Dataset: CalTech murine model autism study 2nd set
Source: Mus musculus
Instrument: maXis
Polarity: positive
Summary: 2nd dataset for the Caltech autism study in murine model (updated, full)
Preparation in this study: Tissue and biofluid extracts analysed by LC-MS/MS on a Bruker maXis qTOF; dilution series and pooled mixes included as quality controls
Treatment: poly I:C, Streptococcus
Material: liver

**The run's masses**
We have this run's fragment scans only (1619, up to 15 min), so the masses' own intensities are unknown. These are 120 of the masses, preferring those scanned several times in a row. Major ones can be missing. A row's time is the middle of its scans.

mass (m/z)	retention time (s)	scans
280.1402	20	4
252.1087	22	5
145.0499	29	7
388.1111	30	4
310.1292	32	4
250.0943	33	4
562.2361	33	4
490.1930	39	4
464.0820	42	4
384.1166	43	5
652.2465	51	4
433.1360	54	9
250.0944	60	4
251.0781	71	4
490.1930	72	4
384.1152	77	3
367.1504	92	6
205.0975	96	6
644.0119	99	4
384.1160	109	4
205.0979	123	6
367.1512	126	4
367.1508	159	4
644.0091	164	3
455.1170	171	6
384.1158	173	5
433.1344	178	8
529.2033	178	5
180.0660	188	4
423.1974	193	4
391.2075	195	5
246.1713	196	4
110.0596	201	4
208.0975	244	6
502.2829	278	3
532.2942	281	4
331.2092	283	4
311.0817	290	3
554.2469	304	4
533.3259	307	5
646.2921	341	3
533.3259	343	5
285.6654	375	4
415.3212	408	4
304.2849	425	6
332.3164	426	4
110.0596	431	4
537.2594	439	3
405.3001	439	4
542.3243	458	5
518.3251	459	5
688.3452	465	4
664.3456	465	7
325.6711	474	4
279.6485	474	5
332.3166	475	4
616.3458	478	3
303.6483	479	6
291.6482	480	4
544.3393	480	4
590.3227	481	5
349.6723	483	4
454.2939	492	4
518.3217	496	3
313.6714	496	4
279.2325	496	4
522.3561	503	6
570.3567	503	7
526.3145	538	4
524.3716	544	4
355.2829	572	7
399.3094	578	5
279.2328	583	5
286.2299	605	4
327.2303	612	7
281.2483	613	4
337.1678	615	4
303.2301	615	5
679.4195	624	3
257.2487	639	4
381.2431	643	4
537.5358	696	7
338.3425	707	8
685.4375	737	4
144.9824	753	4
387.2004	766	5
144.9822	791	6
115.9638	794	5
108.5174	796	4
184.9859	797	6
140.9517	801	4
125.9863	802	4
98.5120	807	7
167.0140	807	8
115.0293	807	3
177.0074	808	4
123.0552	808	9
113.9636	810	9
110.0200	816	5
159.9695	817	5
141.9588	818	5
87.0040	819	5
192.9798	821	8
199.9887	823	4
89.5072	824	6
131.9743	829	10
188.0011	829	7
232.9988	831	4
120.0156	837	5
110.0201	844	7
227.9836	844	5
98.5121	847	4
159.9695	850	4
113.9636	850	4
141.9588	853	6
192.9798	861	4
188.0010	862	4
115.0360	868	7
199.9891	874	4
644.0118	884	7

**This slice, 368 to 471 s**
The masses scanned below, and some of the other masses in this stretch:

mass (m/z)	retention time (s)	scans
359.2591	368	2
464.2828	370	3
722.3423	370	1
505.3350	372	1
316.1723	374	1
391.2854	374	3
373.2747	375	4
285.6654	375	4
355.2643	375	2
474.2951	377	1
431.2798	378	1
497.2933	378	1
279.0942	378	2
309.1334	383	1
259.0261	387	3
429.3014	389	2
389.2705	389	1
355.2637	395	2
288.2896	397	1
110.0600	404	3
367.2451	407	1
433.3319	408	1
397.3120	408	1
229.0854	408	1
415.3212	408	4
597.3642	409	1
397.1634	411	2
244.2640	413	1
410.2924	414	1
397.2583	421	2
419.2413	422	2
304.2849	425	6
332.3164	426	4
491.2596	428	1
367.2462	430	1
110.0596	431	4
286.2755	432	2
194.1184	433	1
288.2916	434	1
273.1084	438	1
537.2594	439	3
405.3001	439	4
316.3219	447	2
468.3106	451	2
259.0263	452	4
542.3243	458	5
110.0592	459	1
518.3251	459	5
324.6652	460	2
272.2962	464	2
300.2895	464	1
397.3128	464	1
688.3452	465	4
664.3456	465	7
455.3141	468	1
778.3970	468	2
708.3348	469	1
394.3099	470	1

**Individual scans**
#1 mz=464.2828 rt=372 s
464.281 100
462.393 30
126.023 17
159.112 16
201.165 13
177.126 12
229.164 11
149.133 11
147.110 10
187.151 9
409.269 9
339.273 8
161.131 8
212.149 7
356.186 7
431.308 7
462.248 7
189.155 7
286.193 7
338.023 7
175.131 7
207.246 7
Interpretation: Composition C26H42NO4S+; not identified further. This scan alone may not settle the call.

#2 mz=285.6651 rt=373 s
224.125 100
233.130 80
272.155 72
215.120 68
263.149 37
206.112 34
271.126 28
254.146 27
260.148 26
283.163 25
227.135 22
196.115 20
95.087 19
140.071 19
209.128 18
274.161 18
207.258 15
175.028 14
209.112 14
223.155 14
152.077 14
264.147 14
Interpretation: No annotation.

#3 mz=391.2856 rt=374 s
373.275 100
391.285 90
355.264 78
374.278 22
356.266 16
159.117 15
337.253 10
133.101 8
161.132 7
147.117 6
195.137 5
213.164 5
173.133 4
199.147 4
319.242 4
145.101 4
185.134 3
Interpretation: Composition C24H39O4+; not identified further.
Peak assignments: 133.101 = C10H13+; 147.117 = C11H15+; 159.117 = C12H15+; 161.132 = C12H17+; 173.133 = C13H17+; 213.164 = C16H21+ (C8H18O4 lost); 319.242 = C24H31+; 337.253 = C24H33O+ (3 H2O lost); 355.264 = C24H35O2+ (2 H2O lost); 373.275 = C24H37O3+ (H2O lost); 391.285 = precursor

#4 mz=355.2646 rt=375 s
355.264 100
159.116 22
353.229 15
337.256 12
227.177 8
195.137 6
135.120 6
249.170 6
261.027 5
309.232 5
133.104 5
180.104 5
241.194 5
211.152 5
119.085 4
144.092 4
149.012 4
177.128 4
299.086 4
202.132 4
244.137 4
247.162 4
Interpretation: Ion formula probably C24H35O2+. This scan alone may not settle the call.

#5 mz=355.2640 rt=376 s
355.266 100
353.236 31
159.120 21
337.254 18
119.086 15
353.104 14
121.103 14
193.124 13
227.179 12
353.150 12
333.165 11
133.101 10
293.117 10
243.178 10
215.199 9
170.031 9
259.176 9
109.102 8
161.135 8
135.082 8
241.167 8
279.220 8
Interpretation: Ion formula probably C24H35O2+. May be an in-source fragment.

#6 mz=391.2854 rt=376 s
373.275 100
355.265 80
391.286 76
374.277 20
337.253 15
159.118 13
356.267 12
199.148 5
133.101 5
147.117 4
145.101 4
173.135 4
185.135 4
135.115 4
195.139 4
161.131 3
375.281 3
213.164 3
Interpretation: Composition C24H39O4+; not identified further. Likely class: Steroids and steroid derivatives.
Possible structures (probability): 3beta-Hydroxy-11-oxo-5beta-cholan-24-oic Acid, CC(CCC(=O)O)C1CCC2C3CCC4CC(O)CCC4(C)C3C(=O)CC12C as [M+H]+, p=0.06; cholic acid, CC(CCC(=O)O)C1CCC2C3C(O)CC4CC(O)CCC4(C)C3CC(O)C12C as [M+H-H2O]+, p=0.04; 3a,7k-chenodeoxy-cholic-acid, CC(CCC(=O)O)C1CCC2C3C(=O)CC4CC(O)CCC4(C)C3CCC12C as [M+H]+, p=0.04; not listed, p=0.86
Peak assignments: 133.101 = C10H13+; 147.117 = C11H15+; 159.118 = C12H15+; 199.148 = C15H19+ (C9H20O4 lost); 337.253 = C24H33O+ (3 H2O lost); 355.265 = C24H35O2+ (2 H2O lost); 373.275 = C24H37O3+ (H2O lost); 391.286 = precursor

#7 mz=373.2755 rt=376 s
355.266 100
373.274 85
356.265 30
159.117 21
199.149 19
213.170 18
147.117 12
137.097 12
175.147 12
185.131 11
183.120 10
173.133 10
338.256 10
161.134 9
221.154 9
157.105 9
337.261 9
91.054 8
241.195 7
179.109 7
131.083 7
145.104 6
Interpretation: Composition C24H37O3+; not identified further.
Peak assignments: 91.054 = C7H7+; 137.097 = C9H13O+; 147.117 = C11H15+; 159.117 = C12H15+; 161.134 = C12H17+; 173.133 = C13H17+; 199.149 = C15H19+ (C9H18O3 lost); 221.154 = C14H21O2+ (C10H16O lost); 241.195 = C18H25+ (C6H12O3 lost); 355.266 = C24H35O2+ (H2O lost); 373.274 = precursor

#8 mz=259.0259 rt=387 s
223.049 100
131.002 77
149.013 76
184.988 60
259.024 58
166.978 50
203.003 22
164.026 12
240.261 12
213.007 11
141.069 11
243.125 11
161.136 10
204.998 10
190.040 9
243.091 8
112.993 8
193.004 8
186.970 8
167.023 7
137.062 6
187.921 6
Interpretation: Likely metal adduct ion.

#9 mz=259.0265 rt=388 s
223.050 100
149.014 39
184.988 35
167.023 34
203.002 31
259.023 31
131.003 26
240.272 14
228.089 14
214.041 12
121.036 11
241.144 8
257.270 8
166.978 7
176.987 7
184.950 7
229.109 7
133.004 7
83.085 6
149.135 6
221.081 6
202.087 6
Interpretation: Likely metal adduct ion.

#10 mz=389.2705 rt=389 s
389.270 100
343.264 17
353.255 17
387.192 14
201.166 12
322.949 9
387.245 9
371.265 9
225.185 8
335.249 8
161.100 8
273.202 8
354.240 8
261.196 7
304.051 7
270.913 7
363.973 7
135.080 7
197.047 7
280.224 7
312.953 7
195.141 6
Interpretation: Ion formula probably C24H37O4+. This scan alone may not settle the call.

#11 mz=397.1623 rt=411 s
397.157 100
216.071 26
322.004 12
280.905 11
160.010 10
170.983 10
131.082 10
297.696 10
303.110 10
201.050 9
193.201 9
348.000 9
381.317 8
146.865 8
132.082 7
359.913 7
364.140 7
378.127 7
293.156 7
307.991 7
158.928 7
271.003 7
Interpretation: Small ions: 132.082 C9H10N+, 131.082 C5H11N2O2+.

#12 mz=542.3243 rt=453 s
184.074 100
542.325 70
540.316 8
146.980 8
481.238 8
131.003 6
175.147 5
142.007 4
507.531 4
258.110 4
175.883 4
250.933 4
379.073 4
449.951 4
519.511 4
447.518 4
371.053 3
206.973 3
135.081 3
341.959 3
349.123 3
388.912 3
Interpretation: Tentatively the lipid LPC 20:5 (C28H48NO7P, [M+H]+).
Peak assignments: 184.074 = C5H15NO4P+; 258.110 = C8H21NO6P+; 542.325 = precursor

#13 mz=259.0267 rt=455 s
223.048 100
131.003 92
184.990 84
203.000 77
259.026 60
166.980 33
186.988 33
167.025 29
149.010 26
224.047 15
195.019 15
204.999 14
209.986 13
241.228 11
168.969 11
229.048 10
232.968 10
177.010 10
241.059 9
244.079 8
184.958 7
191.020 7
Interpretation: Likely metal adduct ion.

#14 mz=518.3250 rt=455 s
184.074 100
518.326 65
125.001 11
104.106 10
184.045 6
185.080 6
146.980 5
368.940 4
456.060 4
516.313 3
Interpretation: Tentatively the lipid LPC 18:3 (C26H48NO7P, [M+H]+). This scan alone may not settle the call.
Peak assignments: 125.001 = C2H6O4P+; 184.074 = C5H15NO4P+; 518.326 = precursor

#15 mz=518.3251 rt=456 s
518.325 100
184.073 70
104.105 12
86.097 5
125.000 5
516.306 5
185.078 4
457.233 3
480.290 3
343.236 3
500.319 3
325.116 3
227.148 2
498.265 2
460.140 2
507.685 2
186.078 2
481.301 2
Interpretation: Tentatively the lipid LPC 18:3 (C26H48NO7P, [M+H]+). This scan alone may not settle the call.
Peak assignments: 86.097 = C5H12N+; 125.000 = C2H6O4P+; 184.073 = C5H15NO4P+; 518.325 = precursor

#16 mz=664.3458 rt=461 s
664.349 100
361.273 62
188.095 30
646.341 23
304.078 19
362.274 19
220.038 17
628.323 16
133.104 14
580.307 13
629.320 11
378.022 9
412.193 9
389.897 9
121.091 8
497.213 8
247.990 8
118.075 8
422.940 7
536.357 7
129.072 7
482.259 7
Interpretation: Ion formula probably C31H55NO12P+. This scan alone may not settle the call.

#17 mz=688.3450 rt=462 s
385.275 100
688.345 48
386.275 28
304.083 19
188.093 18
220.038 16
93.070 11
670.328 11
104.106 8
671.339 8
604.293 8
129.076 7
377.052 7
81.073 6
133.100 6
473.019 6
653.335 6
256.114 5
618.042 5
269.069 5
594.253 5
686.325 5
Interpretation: Tentatively CCC=CCC=CCC=CCC=CCC=CCC=CCCC(=O)OC(CO)COP(=O)(O)OCCNCC1(O)OCC(O)C(O)C1O or a related isomer (C33H54NO12P, [M+H]+). This scan alone may not settle the call.
Possible structures for C33H54NO12P [M+H]+ (probability): CCC=CCC=CCC=CCC=CCC=CCC=CCCC(=O)OC(CO)COP(=O)(O)OCCNCC1(O)OCC(O)C(O)C1O, p=0.27; CCC=CCC=CCC=CCC=CCC=CCC=CCCC(=O)OCC(O)COP(=O)(O)OCCNCC1(O)OCC(O)C(O)C1O, p=0.24; not listed, p=0.49
Peak assignments: 93.070 = C7H9+; 104.106 = C5H14NO+; 188.093 = C8H14NO4+; 220.038 = C7H11NO5P+; 256.114 = C19H14N+; 304.083 = C15H14NO6+; 385.275 = C25H37O3+; 604.293 = C28H47NO11P+ (C5H8O lost); 688.345 = precursor

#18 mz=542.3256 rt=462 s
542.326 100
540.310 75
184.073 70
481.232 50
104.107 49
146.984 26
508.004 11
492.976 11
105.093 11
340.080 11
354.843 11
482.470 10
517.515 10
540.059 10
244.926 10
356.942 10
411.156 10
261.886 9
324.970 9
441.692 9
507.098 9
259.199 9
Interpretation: Composition C28H49NO7P+; not identified further.

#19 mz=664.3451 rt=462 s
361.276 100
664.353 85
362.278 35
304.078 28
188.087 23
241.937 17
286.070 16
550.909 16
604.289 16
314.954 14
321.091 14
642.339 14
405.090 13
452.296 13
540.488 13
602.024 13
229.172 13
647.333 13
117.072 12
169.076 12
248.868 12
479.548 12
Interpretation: Not annotated.

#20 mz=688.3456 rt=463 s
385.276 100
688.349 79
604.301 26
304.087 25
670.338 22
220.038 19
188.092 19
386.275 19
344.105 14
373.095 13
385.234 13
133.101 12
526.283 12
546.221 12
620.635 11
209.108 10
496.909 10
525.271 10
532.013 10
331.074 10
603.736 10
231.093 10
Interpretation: Tentatively CCC=CCC=CCC=CCC=CCC=CCC=CCCC(=O)OC(CO)COP(=O)(O)OCCNCC1(O)OCC(O)C(O)C1O or a related isomer (C33H54NO12P, [M+H]+). This scan alone may not settle the call.
Possible structures for C33H54NO12P [M+H]+ (probability): CCC=CCC=CCC=CCC=CCC=CCC=CCCC(=O)OC(CO)COP(=O)(O)OCCNCC1(O)OCC(O)C(O)C1O, p=0.27; CCC=CCC=CCC=CCC=CCC=CCC=CCCC(=O)OCC(O)COP(=O)(O)OCCNCC1(O)OCC(O)C(O)C1O, p=0.24; not listed, p=0.49
Peak assignments: 133.101 = C10H13+; 188.092 = C8H14NO4+; 220.038 = C7H11NO5P+; 331.074 = C17H16O5P+; 344.105 = C18H19NO4P+; 385.234 = C17H38O7P+; 385.276 = C25H37O3+; 526.283 = C30H40NO7+; 546.221 = C25H39O11P+•; 604.301 = C29H49O11P+•; 670.338 = C33H53NO11P+ (H2O lost); 688.349 = precursor

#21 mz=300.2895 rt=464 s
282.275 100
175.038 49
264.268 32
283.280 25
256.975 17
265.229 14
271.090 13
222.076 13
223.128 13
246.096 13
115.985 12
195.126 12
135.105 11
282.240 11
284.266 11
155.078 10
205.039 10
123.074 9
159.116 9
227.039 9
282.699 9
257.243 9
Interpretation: Composition C18H38NO2+; not identified further. Some main peaks are unassigned, so the spectrum may be mixed.

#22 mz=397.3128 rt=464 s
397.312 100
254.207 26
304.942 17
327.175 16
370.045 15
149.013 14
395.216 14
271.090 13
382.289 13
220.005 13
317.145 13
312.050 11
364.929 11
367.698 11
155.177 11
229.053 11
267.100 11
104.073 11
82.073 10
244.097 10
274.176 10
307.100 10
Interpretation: Ion formula probably C27H41O2+. This scan alone may not settle the call. Some main peaks are unassigned, so the spectrum may be mixed.

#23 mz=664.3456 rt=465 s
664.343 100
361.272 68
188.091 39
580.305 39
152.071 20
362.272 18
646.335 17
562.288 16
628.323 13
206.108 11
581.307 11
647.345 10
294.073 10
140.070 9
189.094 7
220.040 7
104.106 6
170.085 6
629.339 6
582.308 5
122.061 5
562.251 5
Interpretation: C31H55NO12P+; most likely C31H54NO12P as [M+H]+. No structure assigned.
Possible structures for C31H54NO12P [M+H]+ (probability): CCCCCC=CCC=CCC=CCC=CCCCC(=O)OC(CO)COP(=O)(O)OCCNCC1(O)OCC(O)C(O)C1O (in silico), p=0.13; CCCCCC=CCC=CCC=CCC=CCCCC(=O)OCC(O)COP(=O)(O)OCCNCC1(O)OCC(O)C(O)C1O (in silico), p=0.06; not listed, p=0.81
Peak assignments: 122.061 = C7H8NO+; 140.070 = C7H10NO2+; 152.071 = C8H10NO2+; 188.091 = C8H14NO4+; 580.305 = C30H47NO8P+; 628.323 = C31H51NO10P+ (2 H2O lost); 646.335 = C31H53NO11P+ (H2O lost); 647.345 = C31H54NO11P+•; 664.343 = precursor

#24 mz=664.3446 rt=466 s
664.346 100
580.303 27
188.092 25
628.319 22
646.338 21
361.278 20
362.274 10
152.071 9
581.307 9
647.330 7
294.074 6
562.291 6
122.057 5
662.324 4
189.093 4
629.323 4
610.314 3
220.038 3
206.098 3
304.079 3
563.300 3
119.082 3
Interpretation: C31H55NO12P+; most likely C31H54NO12P as [M+H]+. No structure assigned.
Possible structures for C31H54NO12P [M+H]+ (probability): CCCCCC=CCC=CCC=CCC=CCCCC(=O)OC(CO)COP(=O)(O)OCCNCC1(O)OCC(O)C(O)C1O (in silico), p=0.13; CCCCCC=CCC=CCC=CCC=CCCCC(=O)OCC(O)COP(=O)(O)OCCNCC1(O)OCC(O)C(O)C1O (in silico), p=0.06; not listed, p=0.81
Peak assignments: 152.071 = C8H10NO2+; 188.092 = C8H14NO4+; 206.098 = C15H12N+; 220.038 = C7H11NO5P+; 294.074 = C10H17NO7P+; 304.079 = C8H19NO9P+; 361.278 = C26H35N+•; 563.300 = C27H48O10P+ (C4H7NO2 lost); 580.303 = C30H47NO8P+; 610.314 = C31H49NO9P+ (3 H2O lost); 646.338 = C31H53NO11P+ (H2O lost); 664.346 = precursor

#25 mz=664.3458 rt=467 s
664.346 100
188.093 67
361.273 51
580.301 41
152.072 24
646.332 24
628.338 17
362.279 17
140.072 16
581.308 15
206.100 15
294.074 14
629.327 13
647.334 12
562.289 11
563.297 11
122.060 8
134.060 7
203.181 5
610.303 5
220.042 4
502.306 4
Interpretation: Ion formula probably C31H55NO12P+.
Peak assignments: 122.060 = C7H8NO+; 134.060 = C8H8NO+; 140.072 = C7H10NO2+; 152.072 = C8H10NO2+; 188.093 = C8H14NO4+; 294.074 = C10H17NO7P+; 361.273 = C23H37O3+; 563.297 = C27H48O10P+ (C4H7NO2 lost); 580.301 = C27H49O11P+•; 610.303 = C27H49NO12P+ (C4H6 lost); 664.346 = precursor

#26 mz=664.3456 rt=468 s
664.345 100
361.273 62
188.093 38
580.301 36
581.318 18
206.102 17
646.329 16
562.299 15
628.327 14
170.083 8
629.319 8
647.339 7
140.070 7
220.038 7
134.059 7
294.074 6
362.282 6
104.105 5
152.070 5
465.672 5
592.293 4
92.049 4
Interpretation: C31H55NO12P+; most likely C31H54NO12P as [M+H]+. No structure assigned.
Possible structures for C31H54NO12P [M+H]+ (probability): CCCCCC=CCC=CCC=CCC=CCCCC(=O)OC(CO)COP(=O)(O)OCCNCC1(O)OCC(O)C(O)C1O (in silico), p=0.16; CCCCCC=CCC=CCC=CCC=CCCCC(=O)OCC(O)COP(=O)(O)OCCNCC1(O)OCC(O)C(O)C1O (in silico), p=0.05; not listed, p=0.79
Peak assignments: 92.049 = C6H6N+; 140.070 = C7H10NO2+; 188.093 = C8H14NO4+; 206.102 = C8H16NO5+; 220.038 = C7H11NO5P+; 294.074 = C10H17NO7P+; 361.273 = C23H37O3+; 362.282 = C19H41NO3P+; 562.299 = C23H49NO12P+ (C8H6 lost); 628.327 = C31H51NO10P+ (2 H2O lost); 664.345 = precursor

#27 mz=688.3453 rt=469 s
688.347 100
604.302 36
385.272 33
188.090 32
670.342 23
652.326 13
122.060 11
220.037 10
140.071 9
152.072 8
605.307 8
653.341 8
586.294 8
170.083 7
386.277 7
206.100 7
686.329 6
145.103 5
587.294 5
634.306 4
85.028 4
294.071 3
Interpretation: Tentatively CCC=CCC=CCC=CCC=CCC=CCC=CCCC(=O)OC(CO)COP(=O)(O)OCCNCC1(O)OCC(O)C(O)C1O or a related isomer (C33H54NO12P, [M+H]+).
Possible structures for C33H54NO12P [M+H]+ (probability): CCC=CCC=CCC=CCC=CCC=CCC=CCCC(=O)OC(CO)COP(=O)(O)OCCNCC1(O)OCC(O)C(O)C1O, p=0.37; CCC=CCC=CCC=CCC=CCC=CCC=CCCC(=O)OCC(O)COP(=O)(O)OCCNCC1(O)OCC(O)C(O)C1O, p=0.33; not listed, p=0.30
Peak assignments: 85.028 = C4H5O2+; 122.060 = C7H8NO+; 140.071 = C7H10NO2+; 152.072 = C8H10NO2+; 220.037 = C7H11NO5P+; 385.272 = C18H42O6P+; 586.294 = C32H45NO7P+; 652.326 = C33H51NO10P+ (2 H2O lost); 688.347 = precursor

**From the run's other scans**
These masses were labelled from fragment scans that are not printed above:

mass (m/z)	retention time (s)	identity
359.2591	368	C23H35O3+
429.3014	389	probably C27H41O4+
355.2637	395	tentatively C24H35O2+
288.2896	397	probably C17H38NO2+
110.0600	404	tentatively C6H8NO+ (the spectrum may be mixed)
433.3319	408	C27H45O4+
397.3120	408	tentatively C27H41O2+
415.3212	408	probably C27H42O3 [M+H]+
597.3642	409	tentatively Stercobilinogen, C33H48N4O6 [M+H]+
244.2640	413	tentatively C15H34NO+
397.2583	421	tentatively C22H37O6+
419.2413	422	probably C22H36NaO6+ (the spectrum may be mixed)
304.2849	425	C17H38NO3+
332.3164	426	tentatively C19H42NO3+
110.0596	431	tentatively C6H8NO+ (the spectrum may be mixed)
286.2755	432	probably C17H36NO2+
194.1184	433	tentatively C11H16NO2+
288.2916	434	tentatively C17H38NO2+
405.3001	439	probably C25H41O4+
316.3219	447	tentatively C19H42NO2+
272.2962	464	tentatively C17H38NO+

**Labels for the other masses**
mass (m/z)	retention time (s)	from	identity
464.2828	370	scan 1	probably C26H42NO4S+
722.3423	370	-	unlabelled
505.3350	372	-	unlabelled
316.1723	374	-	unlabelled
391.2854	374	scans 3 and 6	C24H39O4+
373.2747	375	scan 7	C24H37O3+
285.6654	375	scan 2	unlabelled
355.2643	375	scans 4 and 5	tentatively C24H35O2+
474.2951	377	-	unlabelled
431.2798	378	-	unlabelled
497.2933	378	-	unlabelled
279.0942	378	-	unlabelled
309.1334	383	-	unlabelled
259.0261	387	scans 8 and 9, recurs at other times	probably a metal adduct ion (perhaps background, or a peak's tail)
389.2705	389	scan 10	tentatively C24H37O4+
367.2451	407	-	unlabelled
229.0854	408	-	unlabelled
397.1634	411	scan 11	unlabelled
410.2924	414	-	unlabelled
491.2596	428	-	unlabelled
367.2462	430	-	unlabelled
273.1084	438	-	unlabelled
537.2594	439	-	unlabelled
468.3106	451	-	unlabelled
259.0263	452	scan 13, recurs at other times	probably a metal adduct ion (perhaps background, or a peak's tail)
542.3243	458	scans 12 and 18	tentatively LPC 20:5, C28H48NO7P [M+H]+
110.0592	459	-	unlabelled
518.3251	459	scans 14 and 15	tentatively LPC 18:3, C26H48NO7P [M+H]+
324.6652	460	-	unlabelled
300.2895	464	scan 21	probably C18H38NO2+ (the spectrum may be mixed)
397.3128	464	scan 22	tentatively C27H41O2+ (the spectrum may be mixed)
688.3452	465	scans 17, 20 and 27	tentatively CCC=CCC=CCC=CCC=CCC=CCC=CCCC(=O)OC(CO)COP(=O)(O)OCCNCC1(O)OCC(O)C(O)C1O or an isomer, C33H54NO12P [M+H]+
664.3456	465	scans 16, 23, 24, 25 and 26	probably C31H54NO12P [M+H]+
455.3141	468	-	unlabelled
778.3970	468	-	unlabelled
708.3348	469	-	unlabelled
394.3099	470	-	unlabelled